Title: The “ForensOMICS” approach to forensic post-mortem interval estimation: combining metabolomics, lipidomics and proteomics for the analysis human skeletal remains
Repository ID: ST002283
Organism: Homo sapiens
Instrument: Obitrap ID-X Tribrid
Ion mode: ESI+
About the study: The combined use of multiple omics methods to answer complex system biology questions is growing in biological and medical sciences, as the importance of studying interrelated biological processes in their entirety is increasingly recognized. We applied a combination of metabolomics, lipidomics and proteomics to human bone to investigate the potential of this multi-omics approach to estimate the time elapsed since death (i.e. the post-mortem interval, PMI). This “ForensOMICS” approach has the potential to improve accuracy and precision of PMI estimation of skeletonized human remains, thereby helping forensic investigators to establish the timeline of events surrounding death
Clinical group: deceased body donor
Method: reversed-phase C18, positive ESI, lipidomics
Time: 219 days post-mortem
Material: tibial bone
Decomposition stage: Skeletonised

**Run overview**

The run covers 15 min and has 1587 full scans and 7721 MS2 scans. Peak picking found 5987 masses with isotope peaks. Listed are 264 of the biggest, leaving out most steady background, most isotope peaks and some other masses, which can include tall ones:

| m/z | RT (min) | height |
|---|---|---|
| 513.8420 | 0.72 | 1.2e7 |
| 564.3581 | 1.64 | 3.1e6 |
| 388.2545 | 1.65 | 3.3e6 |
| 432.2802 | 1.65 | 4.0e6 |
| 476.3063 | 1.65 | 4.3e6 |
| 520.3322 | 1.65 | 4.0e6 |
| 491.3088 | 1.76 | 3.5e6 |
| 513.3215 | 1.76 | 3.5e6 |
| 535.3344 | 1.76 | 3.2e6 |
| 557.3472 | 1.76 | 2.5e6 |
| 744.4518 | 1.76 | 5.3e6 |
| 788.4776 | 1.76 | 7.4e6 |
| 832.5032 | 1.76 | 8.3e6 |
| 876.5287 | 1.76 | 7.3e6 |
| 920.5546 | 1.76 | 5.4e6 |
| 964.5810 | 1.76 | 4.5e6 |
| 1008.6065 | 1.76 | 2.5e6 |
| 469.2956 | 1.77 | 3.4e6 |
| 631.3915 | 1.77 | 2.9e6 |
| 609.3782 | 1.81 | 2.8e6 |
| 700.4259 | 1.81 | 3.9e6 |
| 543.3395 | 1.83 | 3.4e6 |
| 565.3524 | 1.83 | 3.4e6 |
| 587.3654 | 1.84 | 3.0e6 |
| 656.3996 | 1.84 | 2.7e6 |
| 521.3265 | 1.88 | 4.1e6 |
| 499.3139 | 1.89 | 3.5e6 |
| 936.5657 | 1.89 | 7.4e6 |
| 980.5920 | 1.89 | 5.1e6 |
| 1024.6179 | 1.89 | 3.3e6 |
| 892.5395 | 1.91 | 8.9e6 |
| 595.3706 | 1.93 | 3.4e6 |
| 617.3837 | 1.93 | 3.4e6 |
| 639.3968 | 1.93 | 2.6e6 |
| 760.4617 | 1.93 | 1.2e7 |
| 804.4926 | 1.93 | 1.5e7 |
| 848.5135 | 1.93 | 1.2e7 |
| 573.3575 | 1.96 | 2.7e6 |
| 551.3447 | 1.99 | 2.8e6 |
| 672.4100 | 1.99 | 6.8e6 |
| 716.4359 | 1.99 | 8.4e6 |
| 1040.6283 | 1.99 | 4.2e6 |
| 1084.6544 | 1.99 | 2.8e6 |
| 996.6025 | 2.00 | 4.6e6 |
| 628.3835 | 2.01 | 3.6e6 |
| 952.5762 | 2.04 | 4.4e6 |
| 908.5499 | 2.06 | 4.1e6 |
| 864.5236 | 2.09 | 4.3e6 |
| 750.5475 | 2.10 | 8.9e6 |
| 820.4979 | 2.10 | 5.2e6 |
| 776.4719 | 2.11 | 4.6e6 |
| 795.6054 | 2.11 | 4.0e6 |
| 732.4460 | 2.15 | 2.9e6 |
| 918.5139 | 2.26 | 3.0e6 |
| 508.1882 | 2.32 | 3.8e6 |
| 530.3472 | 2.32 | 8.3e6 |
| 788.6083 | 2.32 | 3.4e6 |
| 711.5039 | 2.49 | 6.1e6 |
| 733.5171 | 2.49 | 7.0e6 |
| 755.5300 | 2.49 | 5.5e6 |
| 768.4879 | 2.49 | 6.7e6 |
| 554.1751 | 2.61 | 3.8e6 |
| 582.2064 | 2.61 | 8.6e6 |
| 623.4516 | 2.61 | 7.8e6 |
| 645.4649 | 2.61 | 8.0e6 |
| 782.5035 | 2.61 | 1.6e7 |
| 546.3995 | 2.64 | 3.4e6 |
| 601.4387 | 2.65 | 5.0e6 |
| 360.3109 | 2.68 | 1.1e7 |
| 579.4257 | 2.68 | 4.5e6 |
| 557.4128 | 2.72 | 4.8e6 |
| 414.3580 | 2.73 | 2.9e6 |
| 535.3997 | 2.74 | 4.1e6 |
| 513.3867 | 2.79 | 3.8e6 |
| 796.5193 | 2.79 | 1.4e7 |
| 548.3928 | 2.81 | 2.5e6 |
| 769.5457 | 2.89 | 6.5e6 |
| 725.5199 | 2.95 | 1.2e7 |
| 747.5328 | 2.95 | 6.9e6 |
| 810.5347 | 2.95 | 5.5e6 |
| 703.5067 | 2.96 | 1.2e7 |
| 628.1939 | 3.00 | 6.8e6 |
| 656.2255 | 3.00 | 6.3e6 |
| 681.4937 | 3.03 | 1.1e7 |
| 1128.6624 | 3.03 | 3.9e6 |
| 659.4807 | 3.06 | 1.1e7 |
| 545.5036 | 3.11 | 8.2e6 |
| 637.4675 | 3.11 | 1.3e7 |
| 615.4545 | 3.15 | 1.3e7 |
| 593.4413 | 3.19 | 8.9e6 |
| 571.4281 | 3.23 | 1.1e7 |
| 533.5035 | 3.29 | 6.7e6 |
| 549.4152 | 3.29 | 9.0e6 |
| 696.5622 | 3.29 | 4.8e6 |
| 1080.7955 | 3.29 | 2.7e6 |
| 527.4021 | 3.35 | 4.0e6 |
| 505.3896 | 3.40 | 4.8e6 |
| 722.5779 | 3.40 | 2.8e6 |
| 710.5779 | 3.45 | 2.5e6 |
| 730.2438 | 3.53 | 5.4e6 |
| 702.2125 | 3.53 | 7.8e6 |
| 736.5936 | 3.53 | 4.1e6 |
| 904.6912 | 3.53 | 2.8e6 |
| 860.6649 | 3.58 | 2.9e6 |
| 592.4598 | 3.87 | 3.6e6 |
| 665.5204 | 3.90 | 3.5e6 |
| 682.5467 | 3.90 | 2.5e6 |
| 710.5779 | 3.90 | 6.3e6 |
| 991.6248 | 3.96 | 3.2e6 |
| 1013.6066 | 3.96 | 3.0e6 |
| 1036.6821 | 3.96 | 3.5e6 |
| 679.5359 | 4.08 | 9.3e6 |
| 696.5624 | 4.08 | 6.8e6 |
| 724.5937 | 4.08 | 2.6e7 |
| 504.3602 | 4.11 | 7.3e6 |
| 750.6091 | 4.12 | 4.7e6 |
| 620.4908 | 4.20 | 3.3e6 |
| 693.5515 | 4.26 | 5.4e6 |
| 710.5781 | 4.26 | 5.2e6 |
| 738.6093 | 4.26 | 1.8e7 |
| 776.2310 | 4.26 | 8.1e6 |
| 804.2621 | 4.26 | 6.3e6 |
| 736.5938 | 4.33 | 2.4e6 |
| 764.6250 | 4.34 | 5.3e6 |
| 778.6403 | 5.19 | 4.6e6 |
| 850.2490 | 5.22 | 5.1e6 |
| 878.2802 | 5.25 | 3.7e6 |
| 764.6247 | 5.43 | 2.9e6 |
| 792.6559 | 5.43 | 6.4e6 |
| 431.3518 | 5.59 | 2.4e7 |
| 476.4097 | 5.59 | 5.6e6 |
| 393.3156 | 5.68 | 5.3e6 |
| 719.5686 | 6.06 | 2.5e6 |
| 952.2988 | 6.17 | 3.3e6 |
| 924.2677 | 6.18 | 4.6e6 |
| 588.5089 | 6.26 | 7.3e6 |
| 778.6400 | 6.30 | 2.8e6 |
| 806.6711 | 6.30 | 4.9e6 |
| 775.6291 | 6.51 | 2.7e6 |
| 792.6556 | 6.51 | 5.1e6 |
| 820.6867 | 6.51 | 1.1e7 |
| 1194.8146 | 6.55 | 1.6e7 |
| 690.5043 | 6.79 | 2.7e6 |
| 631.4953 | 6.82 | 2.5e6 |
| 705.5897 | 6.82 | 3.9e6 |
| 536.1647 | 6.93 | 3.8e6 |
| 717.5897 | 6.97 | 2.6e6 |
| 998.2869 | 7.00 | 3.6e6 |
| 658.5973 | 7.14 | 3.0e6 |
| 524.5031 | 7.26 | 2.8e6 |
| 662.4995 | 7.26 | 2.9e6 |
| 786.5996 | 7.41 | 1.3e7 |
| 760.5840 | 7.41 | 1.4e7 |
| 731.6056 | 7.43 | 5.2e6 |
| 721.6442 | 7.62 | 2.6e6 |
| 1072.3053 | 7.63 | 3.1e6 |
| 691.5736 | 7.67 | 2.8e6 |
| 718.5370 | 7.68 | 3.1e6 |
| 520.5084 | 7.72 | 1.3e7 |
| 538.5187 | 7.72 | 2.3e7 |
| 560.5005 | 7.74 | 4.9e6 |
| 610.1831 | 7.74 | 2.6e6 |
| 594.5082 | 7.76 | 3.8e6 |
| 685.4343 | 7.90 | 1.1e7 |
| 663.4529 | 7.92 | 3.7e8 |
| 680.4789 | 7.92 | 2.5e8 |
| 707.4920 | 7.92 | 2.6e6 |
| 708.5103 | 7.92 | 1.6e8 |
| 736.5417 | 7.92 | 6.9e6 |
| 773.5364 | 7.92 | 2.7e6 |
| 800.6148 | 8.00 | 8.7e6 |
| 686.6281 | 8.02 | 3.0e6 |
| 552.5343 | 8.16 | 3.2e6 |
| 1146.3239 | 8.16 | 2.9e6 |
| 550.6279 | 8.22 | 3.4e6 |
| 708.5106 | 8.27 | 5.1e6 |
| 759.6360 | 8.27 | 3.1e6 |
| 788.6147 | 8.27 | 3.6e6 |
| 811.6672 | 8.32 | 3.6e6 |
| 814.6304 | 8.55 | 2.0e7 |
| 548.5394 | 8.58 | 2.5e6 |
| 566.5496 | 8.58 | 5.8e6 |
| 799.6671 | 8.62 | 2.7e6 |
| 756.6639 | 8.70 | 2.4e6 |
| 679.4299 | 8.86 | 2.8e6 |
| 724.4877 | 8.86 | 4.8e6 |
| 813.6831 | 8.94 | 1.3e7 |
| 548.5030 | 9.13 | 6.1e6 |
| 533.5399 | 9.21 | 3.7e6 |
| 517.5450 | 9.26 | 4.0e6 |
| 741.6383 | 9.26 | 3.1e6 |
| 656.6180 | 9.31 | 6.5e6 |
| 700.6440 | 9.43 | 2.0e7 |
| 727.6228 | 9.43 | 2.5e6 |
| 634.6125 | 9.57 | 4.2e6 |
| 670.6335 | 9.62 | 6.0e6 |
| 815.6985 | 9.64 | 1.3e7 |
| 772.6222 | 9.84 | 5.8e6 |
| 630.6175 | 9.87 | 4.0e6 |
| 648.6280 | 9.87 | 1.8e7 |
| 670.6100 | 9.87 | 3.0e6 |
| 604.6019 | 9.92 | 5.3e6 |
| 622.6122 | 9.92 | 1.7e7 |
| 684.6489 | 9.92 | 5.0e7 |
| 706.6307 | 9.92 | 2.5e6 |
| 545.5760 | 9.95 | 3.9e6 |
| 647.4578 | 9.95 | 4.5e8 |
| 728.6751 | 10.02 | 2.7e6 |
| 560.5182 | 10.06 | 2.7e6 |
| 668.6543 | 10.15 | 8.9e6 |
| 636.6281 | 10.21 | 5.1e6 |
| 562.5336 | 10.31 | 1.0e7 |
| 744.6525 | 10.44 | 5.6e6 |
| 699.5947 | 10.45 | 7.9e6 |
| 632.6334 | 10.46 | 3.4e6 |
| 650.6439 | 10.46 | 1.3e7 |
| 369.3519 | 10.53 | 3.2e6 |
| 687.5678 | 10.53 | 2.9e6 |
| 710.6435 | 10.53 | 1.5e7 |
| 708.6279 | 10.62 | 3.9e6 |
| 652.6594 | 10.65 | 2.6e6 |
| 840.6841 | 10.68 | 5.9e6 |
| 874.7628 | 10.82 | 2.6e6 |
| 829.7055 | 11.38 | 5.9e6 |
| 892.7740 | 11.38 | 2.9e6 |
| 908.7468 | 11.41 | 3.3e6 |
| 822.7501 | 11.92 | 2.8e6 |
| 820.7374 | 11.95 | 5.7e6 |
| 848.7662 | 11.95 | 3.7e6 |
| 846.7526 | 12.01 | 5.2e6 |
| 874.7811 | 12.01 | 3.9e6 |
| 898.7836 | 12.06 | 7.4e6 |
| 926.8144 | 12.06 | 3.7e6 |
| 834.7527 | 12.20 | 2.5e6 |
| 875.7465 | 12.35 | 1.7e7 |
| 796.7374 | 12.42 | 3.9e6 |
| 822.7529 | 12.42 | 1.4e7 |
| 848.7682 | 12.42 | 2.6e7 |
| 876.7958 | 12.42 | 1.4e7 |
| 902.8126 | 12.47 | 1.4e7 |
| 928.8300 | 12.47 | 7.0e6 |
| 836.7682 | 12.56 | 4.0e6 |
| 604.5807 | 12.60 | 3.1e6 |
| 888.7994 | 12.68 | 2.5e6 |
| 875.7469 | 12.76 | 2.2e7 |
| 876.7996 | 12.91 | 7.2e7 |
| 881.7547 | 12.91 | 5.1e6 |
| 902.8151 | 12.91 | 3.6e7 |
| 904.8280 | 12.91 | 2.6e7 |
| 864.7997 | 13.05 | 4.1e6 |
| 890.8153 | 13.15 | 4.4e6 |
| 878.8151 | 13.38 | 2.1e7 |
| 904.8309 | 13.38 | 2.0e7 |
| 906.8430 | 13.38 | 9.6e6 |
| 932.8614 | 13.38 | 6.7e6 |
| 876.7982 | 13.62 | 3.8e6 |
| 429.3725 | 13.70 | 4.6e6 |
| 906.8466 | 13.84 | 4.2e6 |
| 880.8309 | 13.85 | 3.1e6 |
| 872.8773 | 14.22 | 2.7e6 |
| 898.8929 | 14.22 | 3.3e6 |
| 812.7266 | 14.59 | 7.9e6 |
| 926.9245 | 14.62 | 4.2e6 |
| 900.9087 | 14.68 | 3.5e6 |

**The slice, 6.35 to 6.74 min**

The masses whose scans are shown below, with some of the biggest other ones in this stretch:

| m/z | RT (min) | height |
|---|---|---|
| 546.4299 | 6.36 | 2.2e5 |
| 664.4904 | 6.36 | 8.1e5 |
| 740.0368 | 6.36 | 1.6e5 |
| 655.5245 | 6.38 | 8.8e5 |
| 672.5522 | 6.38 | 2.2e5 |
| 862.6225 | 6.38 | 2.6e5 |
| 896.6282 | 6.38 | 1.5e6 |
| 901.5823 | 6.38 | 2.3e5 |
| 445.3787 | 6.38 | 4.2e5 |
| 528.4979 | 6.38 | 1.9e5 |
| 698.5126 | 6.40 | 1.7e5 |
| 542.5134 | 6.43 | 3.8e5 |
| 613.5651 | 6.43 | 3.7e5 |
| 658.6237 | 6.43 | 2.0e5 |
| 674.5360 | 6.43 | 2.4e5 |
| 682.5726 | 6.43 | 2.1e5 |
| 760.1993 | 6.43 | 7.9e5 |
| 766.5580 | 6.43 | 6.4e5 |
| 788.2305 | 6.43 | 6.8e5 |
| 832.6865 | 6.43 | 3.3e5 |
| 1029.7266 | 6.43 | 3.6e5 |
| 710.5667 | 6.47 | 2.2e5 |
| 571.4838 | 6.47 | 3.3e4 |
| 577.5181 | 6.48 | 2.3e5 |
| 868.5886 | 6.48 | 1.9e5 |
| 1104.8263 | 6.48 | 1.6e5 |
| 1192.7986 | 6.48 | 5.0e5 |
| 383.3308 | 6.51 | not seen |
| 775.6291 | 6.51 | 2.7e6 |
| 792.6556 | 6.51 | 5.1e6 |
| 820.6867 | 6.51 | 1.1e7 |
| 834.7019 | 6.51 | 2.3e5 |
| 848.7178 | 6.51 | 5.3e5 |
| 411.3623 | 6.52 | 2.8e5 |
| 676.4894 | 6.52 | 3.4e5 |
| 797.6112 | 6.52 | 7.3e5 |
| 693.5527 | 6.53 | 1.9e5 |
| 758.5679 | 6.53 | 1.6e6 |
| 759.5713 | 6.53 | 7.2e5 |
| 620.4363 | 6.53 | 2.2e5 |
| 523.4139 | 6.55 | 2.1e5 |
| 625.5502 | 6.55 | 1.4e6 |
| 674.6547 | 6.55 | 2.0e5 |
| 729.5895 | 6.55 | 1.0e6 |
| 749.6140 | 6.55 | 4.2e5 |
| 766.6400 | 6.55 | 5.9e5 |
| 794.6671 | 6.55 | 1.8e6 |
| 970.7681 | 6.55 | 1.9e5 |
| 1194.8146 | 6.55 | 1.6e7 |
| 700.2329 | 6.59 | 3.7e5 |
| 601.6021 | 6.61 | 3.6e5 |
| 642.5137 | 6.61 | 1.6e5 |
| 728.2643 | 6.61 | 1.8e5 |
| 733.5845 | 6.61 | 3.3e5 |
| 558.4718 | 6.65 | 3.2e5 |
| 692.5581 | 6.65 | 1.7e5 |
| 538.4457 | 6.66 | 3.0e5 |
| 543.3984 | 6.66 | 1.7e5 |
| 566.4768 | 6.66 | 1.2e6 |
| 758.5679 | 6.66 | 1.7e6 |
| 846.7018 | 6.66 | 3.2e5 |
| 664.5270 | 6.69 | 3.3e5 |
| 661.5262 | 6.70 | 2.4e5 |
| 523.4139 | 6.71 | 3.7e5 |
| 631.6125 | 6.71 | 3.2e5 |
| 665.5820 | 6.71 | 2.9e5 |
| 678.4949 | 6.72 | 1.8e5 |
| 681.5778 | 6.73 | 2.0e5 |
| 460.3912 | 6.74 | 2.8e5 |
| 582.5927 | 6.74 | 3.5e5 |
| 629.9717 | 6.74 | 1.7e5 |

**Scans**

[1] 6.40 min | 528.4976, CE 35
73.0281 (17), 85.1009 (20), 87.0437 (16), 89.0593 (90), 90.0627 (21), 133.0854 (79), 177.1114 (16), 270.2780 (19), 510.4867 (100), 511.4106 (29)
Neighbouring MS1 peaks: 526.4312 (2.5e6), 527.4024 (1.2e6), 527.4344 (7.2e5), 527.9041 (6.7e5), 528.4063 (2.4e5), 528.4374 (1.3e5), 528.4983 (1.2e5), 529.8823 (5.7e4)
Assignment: Likely formula C32H65NO4 ([M+H]+, ion C32H66NO4+). Estimated probability 0.93. The spectrum may be mixed.
Annotated peaks: 510.4867 C32H64NO3+ (H2O lost); 270.2780 C17H36NO+; 87.0437 C4H7O2+; 85.1009 C6H13+; 73.0281 C3H5O2+

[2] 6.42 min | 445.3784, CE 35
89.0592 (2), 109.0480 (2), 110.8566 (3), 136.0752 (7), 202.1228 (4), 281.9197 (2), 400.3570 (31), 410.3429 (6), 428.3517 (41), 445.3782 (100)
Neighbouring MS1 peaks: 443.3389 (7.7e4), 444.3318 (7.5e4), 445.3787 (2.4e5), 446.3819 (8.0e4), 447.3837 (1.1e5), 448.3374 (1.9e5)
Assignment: C28H49N2O2+ fits the precursor's mass; [M+H]+ of C28H48N2O2. Structure not assigned.
Annotated peaks: 445.3782 C28H49N2O2+ (precursor); 428.3517 C28H46NO2+ (NH3 lost); 400.3570 C27H46NO+ (CH3NO lost); 202.1228 C13H16NO+; 136.0752 C8H10NO+

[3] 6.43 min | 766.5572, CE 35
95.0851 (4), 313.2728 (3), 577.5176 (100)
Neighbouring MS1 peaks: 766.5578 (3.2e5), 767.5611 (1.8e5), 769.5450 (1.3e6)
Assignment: [M+NH4]+ of PG 34:1, C40H77O10P (rule-based lipid annotation).
Annotated peaks: 577.5176 C37H69O4+; 95.0851 C7H11+

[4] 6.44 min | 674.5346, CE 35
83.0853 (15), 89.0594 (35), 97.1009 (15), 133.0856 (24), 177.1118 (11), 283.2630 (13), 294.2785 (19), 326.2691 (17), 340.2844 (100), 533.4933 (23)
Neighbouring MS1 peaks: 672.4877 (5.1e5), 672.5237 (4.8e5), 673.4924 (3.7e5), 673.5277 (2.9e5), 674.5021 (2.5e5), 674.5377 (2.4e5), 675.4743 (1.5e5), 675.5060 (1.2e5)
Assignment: Tentative composition C41H72NO6+. Estimated probability 0.54. The spectrum may be mixed.
Annotated peaks: 340.2844 C20H38NO3+; 326.2691 C19H36NO3+; 294.2785 C19H36NO+; 283.2630 C18H35O2+; 97.1009 C7H13+; 83.0853 C6H11+

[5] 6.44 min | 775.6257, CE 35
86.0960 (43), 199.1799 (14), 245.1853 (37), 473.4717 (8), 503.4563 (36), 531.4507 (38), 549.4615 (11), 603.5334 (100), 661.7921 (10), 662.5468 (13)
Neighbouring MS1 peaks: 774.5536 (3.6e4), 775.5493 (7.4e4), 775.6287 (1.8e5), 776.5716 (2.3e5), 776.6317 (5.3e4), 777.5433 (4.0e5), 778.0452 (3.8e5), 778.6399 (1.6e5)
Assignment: Tentative composition C45H83N4O6+. Estimated probability 0.74.
Annotated peaks: 603.5334 C39H71O4+ (C6H12N4O2 lost); 549.4615 C33H61N2O4+; 531.4507 C33H59N2O3+; 503.4563 C32H59N2O2+; 473.4717 C33H61O+; 245.1853 C12H25N2O3+; 199.1799 C11H23N2O+; 86.0960 C5H12N+

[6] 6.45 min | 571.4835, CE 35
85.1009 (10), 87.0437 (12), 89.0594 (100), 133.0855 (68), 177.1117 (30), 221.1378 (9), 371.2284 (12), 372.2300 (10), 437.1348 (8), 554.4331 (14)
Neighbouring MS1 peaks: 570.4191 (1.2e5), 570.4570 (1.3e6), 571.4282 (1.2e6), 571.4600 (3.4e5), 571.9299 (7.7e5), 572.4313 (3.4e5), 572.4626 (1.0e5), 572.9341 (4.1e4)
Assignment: By mass alone: 89.0594 C4H9O2+, 87.0437 C4H7O2+, 85.1009 C6H13+. Often a marker: 89.0594 (polyethylene glycol unit); isomers are possible. Formula: undetermined. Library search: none.

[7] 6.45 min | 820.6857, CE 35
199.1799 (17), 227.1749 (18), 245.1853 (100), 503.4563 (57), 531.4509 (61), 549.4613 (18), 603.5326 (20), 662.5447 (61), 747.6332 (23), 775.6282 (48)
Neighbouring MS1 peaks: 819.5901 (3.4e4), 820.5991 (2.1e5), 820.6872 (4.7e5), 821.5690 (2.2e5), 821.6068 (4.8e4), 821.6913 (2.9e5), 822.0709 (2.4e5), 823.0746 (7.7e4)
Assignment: Losses from the precursor: C2H7N to 775.6282. Formula: undetermined. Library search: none.

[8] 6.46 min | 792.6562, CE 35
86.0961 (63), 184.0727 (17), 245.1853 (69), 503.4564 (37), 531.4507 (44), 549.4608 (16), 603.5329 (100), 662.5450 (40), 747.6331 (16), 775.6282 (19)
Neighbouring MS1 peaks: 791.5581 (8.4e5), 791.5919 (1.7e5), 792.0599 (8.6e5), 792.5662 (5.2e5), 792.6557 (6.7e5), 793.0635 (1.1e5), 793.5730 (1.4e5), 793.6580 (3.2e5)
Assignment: Elutes with scan 5, and together they fit one molecule, C45H82N4O6, as [M+H]+ there and [M+NH4]+ here. So this ion is probably C45H86N5O6+.
Annotated peaks: 775.6282 C45H83N4O6+ (NH3 lost); 747.6331 C44H83N4O5+ (CH3NO lost); 662.5450 C39H72N3O5+ (C6H14N2O lost); 603.5329 C39H71O4+ (C6H15N5O2 lost); 549.4608 C33H61N2O4+; 531.4507 C33H59N2O3+; 503.4564 C32H59N2O2+; 245.1853 C12H25N2O3+; 86.0961 C5H12N+

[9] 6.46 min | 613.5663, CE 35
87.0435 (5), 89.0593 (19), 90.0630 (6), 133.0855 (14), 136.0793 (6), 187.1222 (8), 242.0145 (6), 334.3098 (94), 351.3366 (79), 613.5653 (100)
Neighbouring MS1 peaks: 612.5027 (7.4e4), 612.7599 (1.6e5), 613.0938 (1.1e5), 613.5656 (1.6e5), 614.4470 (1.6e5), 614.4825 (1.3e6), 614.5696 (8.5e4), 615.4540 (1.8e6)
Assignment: Likely formula C40H72N2O2 ([M+H]+, ion C40H73N2O2+). Estimated probability 0.89.
Candidates for C40H72N2O2 [M+H]+, with the chance of each: CCCCCC=CCC=CCCCCCCCC(=O)NCC(C)CNC(=O)CCCCCCCC=CCC=CCCCCC, p=0.25; CCCCCC=CCC=CCCCCCCCC(=O)NCCCCNC(=O)CCCCCCCC=CCC=CCCCCC, p=0.25; something else, p=0.50
Annotated peaks: 613.5653 C40H73N2O2+ (precursor); 351.3366 C22H43N2O+; 334.3098 C22H40NO+; 187.1222 C12H15N2+; 87.0435 C4H7O2+

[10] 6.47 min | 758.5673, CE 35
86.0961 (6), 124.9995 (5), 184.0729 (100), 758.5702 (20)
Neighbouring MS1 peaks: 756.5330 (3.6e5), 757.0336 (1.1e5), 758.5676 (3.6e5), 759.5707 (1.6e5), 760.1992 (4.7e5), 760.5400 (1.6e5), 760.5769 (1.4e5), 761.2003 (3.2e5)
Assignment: PC 34:2, C42H80NO8P, [M+H]+; phosphatidylcholine by its class-specific fragments. Only the total of carbons and double bonds is known.
Annotated peaks: 758.5702 C42H81NO8P+ (precursor); 184.0729 C5H15NO4P+; 124.9995 C2H6O4P+; 86.0961 C5H12N+

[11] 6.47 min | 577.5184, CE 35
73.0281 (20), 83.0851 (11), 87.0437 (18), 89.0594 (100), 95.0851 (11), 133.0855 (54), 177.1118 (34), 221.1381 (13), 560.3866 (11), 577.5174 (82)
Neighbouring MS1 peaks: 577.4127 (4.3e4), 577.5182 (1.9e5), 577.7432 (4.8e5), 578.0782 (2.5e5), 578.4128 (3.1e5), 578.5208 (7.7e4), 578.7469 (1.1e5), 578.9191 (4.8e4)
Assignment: Composition C37H69O4+; not identified further. Estimated probability 0.97. Class: Glycerolipids. This scan alone may not settle the call. The spectrum may be mixed.
Annotated peaks: 577.5174 C37H69O4+ (precursor); 95.0851 C7H11+; 87.0437 C4H7O2+; 83.0851 C6H11+; 73.0281 C3H5O2+

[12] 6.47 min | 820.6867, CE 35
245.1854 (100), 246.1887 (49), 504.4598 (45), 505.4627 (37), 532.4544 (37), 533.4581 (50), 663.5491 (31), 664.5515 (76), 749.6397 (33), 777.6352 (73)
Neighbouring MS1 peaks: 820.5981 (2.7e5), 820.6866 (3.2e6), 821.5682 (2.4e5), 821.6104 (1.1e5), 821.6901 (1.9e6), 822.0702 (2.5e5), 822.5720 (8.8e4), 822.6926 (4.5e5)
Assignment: Formula: undetermined. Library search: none.

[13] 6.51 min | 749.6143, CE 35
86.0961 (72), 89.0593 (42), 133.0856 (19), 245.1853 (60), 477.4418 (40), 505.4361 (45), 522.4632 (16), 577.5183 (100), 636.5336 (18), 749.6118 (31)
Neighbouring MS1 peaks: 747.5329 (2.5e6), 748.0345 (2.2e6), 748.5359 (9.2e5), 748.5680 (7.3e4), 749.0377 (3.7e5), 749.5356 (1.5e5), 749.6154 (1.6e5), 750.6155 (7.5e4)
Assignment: By mass alone: 89.0593 C4H9O2+, 86.0961 C5H12N+. Often a marker: 89.0593 (polyethylene glycol unit), 86.0961 (leucine or isoleucine immonium); isomers are possible. Formula: undetermined. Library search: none. The spectrum may be mixed.

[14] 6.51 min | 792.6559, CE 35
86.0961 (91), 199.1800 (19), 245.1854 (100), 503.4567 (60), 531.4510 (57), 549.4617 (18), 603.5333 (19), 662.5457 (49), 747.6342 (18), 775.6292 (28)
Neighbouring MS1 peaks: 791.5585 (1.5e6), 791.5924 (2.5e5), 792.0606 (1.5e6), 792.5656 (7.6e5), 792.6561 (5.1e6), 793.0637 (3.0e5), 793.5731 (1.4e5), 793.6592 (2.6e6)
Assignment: Appears at about the same time as scan 5, and the two masses fit one molecule, C45H82N4O6, as [M+H]+ there and [M+NH4]+ here. That would make the ion C45H86N5O6+.
Annotated peaks: 775.6292 C45H83N4O6+ (NH3 lost); 747.6342 C44H83N4O5+ (CH3NO lost); 662.5457 C39H72N3O5+ (C6H14N2O lost); 603.5333 C39H71O4+ (C6H15N5O2 lost); 549.4617 C33H61N2O4+; 531.4510 C33H59N2O3+; 503.4567 C32H59N2O2+; 245.1854 C12H25N2O3+; 199.1800 C11H23N2O+; 86.0961 C5H12N+

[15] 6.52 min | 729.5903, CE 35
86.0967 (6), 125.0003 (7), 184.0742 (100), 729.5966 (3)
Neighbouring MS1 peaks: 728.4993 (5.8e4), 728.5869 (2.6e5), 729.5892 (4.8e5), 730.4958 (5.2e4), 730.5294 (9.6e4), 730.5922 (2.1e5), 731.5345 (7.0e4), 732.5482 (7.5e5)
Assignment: Lipid: SM 36:2;O2 (C41H81N2O6P, [M+H]+).
Annotated peaks: 729.5966 C41H82N2O6P+ (precursor); 125.0003 C2H6O4P+; 86.0967 C5H12N+

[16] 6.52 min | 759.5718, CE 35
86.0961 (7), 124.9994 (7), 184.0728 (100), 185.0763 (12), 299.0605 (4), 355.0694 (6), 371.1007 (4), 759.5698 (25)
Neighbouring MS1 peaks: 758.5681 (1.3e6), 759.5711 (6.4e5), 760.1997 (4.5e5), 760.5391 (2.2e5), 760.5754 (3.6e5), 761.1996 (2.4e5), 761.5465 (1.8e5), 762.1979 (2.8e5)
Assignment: A weak lead: PC 34:2, C42H80NO8P, [M+H]+. What was isolated is the M+1 isotope of that ion. Estimated probability 0.50.

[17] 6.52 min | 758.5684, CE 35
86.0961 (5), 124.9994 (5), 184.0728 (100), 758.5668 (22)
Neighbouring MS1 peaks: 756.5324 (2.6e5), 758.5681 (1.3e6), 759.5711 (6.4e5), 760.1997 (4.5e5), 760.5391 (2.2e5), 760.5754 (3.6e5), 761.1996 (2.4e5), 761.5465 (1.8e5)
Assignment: Lipid PC 34:2 (C42H80NO8P, [M+H]+); chains and positions are not fixed. Estimated probability 0.99.
Annotated peaks: 758.5668 C42H81NO8P+ (precursor); 184.0728 C5H15NO4P+; 124.9994 C2H6O4P+; 86.0961 C5H12N+

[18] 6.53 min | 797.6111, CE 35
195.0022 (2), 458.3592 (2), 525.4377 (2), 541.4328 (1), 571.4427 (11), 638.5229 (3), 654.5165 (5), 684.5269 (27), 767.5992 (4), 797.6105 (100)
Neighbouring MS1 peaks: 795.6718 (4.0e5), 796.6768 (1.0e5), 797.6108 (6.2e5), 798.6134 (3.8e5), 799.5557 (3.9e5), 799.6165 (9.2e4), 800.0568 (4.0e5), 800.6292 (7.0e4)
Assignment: Elutes with scan 8, and together they fit one molecule, C45H82N4O6, as [M+NH4]+ there and [M+Na]+ here. The ion is then C45H82N4NaO6+.
Annotated peaks: 797.6105 C45H82N4NaO6+ (precursor); 767.5992 C44H80N4NaO5+ (CH2O lost)

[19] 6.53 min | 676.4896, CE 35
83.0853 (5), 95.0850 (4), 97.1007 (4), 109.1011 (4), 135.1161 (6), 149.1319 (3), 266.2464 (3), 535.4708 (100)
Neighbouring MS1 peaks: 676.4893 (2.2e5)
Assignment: Lipid: PE 31:1 (C36H70NO8P, [M+H]+).
Annotated peaks: 535.4708 C34H63O4+ (C2H8NO4P lost); 135.1161 C10H15+; 97.1007 C7H13+; 95.0850 C7H11+; 83.0853 C6H11+

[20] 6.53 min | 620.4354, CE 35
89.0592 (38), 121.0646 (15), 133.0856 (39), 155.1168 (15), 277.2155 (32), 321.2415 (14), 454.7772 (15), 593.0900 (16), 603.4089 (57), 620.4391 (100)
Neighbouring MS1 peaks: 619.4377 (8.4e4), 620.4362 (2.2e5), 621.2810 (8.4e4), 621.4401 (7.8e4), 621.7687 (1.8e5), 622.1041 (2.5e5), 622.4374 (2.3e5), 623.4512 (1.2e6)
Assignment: Losses from the precursor: NH3 to 603.4089. By mass alone: 121.0646 C8H9O+, 89.0592 C4H9O2+. Often a marker: 89.0592 (polyethylene glycol unit); isomers are possible. Formula: undetermined. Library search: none.

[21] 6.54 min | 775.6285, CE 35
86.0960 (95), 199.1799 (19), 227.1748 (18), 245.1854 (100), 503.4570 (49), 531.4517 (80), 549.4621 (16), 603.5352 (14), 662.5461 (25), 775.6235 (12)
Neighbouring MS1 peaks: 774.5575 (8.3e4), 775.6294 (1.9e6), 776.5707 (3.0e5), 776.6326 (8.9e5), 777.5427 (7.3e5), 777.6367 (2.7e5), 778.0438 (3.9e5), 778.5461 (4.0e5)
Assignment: Elutes with scan 8, and together they fit one molecule, C45H82N4O6, as [M+NH4]+ there and [M+H]+ here. That would make the ion C45H83N4O6+.
Annotated peaks: 775.6235 C45H83N4O6+ (precursor); 549.4621 C33H61N2O4+; 531.4517 C33H59N2O3+; 503.4570 C32H59N2O2+; 245.1854 C12H25N2O3+; 227.1748 C12H23N2O2+; 199.1799 C11H23N2O+; 86.0960 C5H12N+

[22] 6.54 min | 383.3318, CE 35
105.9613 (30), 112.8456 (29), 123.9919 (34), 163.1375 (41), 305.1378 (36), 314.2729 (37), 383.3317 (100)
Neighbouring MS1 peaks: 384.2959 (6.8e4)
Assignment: Tentative composition C27H43O+. This scan alone may not settle the call. Some main peaks are unassigned, so the spectrum may be mixed.

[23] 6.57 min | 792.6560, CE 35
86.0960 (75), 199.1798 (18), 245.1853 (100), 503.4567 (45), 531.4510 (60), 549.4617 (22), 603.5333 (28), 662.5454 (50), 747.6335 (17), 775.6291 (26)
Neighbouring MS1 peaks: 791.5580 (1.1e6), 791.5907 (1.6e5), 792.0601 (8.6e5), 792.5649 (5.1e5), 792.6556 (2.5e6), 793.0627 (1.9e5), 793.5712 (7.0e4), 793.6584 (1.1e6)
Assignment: Elutes with scan 5, and together they fit one molecule, C45H82N4O6, as [M+H]+ there and [M+NH4]+ here. That would make the ion C45H86N5O6+.
Annotated peaks: 775.6291 C45H83N4O6+ (NH3 lost); 747.6335 C44H83N4O5+ (CH3NO lost); 662.5454 C39H72N3O5+ (C6H14N2O lost); 603.5333 C39H71O4+ (C6H15N5O2 lost); 549.4617 C33H61N2O4+; 531.4510 C33H59N2O3+; 503.4567 C32H59N2O2+; 245.1853 C12H25N2O3+; 199.1798 C11H23N2O+; 86.0960 C5H12N+

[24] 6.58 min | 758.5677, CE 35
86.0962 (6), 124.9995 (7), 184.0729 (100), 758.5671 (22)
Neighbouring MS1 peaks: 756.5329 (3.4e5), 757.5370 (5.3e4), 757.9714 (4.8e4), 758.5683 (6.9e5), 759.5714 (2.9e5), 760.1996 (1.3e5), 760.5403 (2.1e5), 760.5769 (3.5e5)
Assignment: Lipid PC 34:2 (C42H80NO8P, [M+H]+); chains and positions are not fixed. Estimated probability 0.99.
Annotated peaks: 758.5671 C42H81NO8P+ (precursor); 184.0729 C5H15NO4P+; 124.9995 C2H6O4P+; 86.0962 C5H12N+

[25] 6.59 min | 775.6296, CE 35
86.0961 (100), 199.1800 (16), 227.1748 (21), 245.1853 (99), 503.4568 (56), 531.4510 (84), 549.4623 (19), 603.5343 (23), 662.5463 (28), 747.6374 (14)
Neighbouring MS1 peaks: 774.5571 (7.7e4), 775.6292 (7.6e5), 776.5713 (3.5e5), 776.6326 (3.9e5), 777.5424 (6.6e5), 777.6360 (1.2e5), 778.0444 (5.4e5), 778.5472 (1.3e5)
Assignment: Elutes with scan 8, and together they fit one molecule, C45H82N4O6, as [M+NH4]+ there and [M+H]+ here. That would make the ion C45H83N4O6+.
Annotated peaks: 603.5343 C39H71O4+ (C6H12N4O2 lost); 549.4623 C33H61N2O4+; 531.4510 C33H59N2O3+; 503.4568 C32H59N2O2+; 245.1853 C12H25N2O3+; 227.1748 C12H23N2O2+; 199.1800 C11H23N2O+; 86.0961 C5H12N+

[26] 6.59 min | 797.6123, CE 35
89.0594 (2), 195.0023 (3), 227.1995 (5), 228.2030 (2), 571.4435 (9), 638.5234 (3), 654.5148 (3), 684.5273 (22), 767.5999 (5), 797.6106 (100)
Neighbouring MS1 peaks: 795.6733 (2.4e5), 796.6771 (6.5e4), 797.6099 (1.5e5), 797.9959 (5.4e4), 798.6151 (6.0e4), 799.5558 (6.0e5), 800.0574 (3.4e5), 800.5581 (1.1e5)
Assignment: Elutes with scan 8, and the two masses fit one molecule, C45H82N4O6, as [M+NH4]+ there and [M+Na]+ here. So this ion is probably C45H82N4NaO6+.
Annotated peaks: 797.6106 C45H82N4NaO6+ (precursor); 767.5999 C44H80N4NaO5+ (CH2O lost); 654.5148 C38H69N3NaO4+ (C7H13NO2 lost); 227.1995 C14H27O2+

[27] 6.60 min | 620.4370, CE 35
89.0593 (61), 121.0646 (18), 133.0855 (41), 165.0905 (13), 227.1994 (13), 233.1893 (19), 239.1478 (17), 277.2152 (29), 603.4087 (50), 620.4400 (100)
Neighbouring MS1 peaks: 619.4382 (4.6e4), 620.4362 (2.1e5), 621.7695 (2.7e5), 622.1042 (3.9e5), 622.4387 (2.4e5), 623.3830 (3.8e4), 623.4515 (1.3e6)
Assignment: Losses from the precursor: NH3 to 603.4087. By mass alone: 121.0646 C8H9O+, 89.0593 C4H9O2+. Often a marker: 89.0593 (polyethylene glycol unit); isomers are possible. Formula: undetermined. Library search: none. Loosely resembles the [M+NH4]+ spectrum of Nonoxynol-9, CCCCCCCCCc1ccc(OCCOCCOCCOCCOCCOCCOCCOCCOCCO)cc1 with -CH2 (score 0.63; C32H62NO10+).

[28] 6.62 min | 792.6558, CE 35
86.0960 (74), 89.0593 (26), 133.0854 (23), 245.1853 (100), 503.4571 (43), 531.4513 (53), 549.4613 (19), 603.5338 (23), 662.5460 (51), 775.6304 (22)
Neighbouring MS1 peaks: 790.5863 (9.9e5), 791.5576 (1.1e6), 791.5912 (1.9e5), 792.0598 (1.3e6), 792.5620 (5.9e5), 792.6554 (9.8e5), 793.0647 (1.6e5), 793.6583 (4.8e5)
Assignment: Comes out with scan 5, and together they fit one molecule, C45H82N4O6, as [M+H]+ there and [M+NH4]+ here. So this ion is probably C45H86N5O6+.
Annotated peaks: 775.6304 C45H83N4O6+ (NH3 lost); 603.5338 C39H71O4+ (C6H15N5O2 lost); 549.4613 C33H61N2O4+; 531.4513 C33H59N2O3+; 503.4571 C32H59N2O2+; 245.1853 C12H25N2O3+; 86.0960 C5H12N+

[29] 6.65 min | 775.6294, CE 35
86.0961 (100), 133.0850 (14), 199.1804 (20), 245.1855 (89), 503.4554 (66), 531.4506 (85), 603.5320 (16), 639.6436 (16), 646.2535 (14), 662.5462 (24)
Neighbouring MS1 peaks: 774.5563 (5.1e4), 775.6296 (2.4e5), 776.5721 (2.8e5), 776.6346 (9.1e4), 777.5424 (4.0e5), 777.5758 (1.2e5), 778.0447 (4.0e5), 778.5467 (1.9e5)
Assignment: Elutes with scan 8, and together they fit one molecule, C45H82N4O6, as [M+NH4]+ there and [M+H]+ here. That would make the ion C45H83N4O6+.
Annotated peaks: 603.5320 C39H71O4+ (C6H12N4O2 lost); 531.4506 C33H59N2O3+; 503.4554 C32H59N2O2+; 245.1855 C12H25N2O3+; 199.1804 C11H23N2O+; 86.0961 C5H12N+

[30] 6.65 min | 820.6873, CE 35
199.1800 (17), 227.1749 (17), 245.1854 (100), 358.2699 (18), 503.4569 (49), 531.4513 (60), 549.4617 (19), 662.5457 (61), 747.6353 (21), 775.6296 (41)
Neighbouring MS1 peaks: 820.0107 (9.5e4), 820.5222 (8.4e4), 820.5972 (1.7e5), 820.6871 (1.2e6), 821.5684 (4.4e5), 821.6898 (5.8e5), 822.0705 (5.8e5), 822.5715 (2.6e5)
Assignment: Losses from the precursor: C2H7N to 775.6296. Formula: undetermined. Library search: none.

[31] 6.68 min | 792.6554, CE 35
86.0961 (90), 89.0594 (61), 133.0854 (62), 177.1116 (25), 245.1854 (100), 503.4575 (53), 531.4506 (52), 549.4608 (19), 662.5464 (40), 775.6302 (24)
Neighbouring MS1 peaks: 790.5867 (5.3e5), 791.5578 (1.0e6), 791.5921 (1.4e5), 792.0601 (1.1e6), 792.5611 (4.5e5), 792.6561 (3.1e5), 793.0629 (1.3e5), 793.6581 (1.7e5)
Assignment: This mass peaks at the same time as that of scan 5, and the two masses fit one molecule, C45H82N4O6, as [M+H]+ there and [M+NH4]+ here. The ion is then C45H86N5O6+.
Annotated peaks: 775.6302 C45H83N4O6+ (NH3 lost); 549.4608 C33H61N2O4+; 531.4506 C33H59N2O3+; 503.4575 C32H59N2O2+; 245.1854 C12H25N2O3+; 86.0961 C5H12N+

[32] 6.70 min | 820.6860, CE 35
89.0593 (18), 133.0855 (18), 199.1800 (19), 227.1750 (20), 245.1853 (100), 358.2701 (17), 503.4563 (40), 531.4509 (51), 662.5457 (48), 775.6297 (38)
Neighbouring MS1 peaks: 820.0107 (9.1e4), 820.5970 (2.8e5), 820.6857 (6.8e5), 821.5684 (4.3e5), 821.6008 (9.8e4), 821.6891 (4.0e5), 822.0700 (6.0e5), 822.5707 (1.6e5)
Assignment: Losses from the precursor: C2H7N to 775.6297. By mass alone: 89.0593 C4H9O2+. Often a marker: 89.0593 (polyethylene glycol unit); isomers are possible. Formula: undetermined. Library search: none.

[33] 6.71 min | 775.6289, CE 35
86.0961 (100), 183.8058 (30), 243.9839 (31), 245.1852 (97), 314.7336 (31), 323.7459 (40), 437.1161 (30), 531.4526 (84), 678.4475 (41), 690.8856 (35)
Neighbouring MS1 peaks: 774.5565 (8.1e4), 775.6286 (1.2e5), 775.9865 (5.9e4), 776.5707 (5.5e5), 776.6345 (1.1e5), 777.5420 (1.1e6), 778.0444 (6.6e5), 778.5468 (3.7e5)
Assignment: This mass peaks at the same time as that of scan 8, and the two masses fit one molecule, C45H82N4O6, as [M+NH4]+ there and [M+H]+ here. That would make the ion C45H83N4O6+.
Annotated peaks: 531.4526 C33H59N2O3+; 245.1852 C12H25N2O3+; 86.0961 C5H12N+

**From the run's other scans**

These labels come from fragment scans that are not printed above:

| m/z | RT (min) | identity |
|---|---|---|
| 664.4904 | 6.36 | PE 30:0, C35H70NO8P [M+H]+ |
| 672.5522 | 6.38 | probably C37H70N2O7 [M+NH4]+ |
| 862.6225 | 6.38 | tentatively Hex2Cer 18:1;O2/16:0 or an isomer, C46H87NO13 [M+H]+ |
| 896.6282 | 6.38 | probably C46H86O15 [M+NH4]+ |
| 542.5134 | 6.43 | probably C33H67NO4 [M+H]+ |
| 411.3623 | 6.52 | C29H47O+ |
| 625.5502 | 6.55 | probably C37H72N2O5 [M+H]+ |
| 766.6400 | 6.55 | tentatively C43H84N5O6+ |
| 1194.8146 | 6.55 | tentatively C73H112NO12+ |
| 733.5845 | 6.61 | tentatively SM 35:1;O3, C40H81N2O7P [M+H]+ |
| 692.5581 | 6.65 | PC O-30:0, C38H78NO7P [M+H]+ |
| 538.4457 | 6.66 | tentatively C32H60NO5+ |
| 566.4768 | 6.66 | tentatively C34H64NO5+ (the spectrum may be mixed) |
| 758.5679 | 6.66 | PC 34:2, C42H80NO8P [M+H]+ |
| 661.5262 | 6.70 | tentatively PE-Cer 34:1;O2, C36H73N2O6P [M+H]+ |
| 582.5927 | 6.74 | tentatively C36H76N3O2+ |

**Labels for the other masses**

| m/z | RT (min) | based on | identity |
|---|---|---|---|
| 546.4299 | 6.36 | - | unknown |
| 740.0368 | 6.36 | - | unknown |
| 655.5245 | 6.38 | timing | probably [M+H]+ of the molecule that gives 672.5522 (C37H70N2O7) |
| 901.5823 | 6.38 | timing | probably [M+Na]+ of the molecule that gives 896.6282 (C46H86O15) |
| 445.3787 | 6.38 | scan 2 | probably C28H48N2O2 [M+H]+ |
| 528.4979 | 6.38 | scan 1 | probably C32H65NO4 [M+H]+ (the spectrum may be mixed) |
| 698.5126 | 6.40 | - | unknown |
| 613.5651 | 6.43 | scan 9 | probably C40H72N2O2 [M+H]+ |
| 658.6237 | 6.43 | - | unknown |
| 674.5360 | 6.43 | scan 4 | tentatively C41H72NO6+ (the spectrum may be mixed) |
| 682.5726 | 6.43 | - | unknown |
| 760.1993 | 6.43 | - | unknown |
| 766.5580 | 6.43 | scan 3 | PG 34:1 or its isomer BMP, C40H77O10P [M+NH4]+ |
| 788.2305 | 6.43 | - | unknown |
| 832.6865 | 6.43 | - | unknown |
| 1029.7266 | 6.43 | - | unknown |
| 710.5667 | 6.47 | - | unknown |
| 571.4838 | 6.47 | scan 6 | unknown |
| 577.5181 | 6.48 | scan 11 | probably C37H69O4+ (the spectrum may be mixed) |
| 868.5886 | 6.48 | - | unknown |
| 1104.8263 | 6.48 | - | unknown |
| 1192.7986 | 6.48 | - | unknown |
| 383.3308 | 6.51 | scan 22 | tentatively C27H43O+ (the spectrum may be mixed) (not in the survey scan, so doubtful) |
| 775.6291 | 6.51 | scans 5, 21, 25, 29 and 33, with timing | probably [M+H]+ of the molecule that gives 792.6556 (C45H82N4O6) |
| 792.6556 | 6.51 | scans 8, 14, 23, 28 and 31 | probably C45H82N4O6 [M+NH4]+ (the spectrum may be mixed) |
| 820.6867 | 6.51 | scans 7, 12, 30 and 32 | unknown |
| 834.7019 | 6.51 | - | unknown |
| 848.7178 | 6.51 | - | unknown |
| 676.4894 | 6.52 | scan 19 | PE 31:1, C36H70NO8P [M+H]+ |
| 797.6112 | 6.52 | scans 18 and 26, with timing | probably [M+Na]+ of the molecule that gives 792.6556 (C45H82N4O6) |
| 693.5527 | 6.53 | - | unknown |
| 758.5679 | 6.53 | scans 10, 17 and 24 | PC 34:2, C42H80NO8P [M+H]+ |
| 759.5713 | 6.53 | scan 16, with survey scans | probably an isotope peak of 758.5679 |
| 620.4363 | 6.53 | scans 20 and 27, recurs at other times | unknown (perhaps background, or a peak's tail) |
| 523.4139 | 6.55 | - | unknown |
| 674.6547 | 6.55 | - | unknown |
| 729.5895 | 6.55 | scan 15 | SM 36:2;O2, C41H81N2O6P [M+H]+ |
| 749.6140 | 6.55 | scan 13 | unknown |
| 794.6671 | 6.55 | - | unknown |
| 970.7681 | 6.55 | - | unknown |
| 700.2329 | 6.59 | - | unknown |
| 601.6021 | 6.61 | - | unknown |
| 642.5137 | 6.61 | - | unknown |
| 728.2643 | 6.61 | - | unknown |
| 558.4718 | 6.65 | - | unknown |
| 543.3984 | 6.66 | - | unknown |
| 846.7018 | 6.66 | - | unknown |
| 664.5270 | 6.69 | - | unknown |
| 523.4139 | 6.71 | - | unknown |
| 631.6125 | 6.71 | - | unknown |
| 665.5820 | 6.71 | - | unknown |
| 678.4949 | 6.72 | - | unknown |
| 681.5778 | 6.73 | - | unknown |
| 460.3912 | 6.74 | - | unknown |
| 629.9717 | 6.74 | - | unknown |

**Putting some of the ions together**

- At 6.38 min, 2 masses probably come from one molecule, C46H86O15: 896.6282 [M+NH4]+ and 901.5823 [M+Na]+.
- At 6.38 min, 2 masses probably come from one molecule, C37H70N2O7: 672.5522 [M+NH4]+ and 655.5245 [M+H]+.
- At 6.51 min, 3 masses probably come from one molecule, C45H82N4O6: 792.6556 [M+NH4]+, 775.6291 [M+H]+ and 797.6112 [M+Na]+.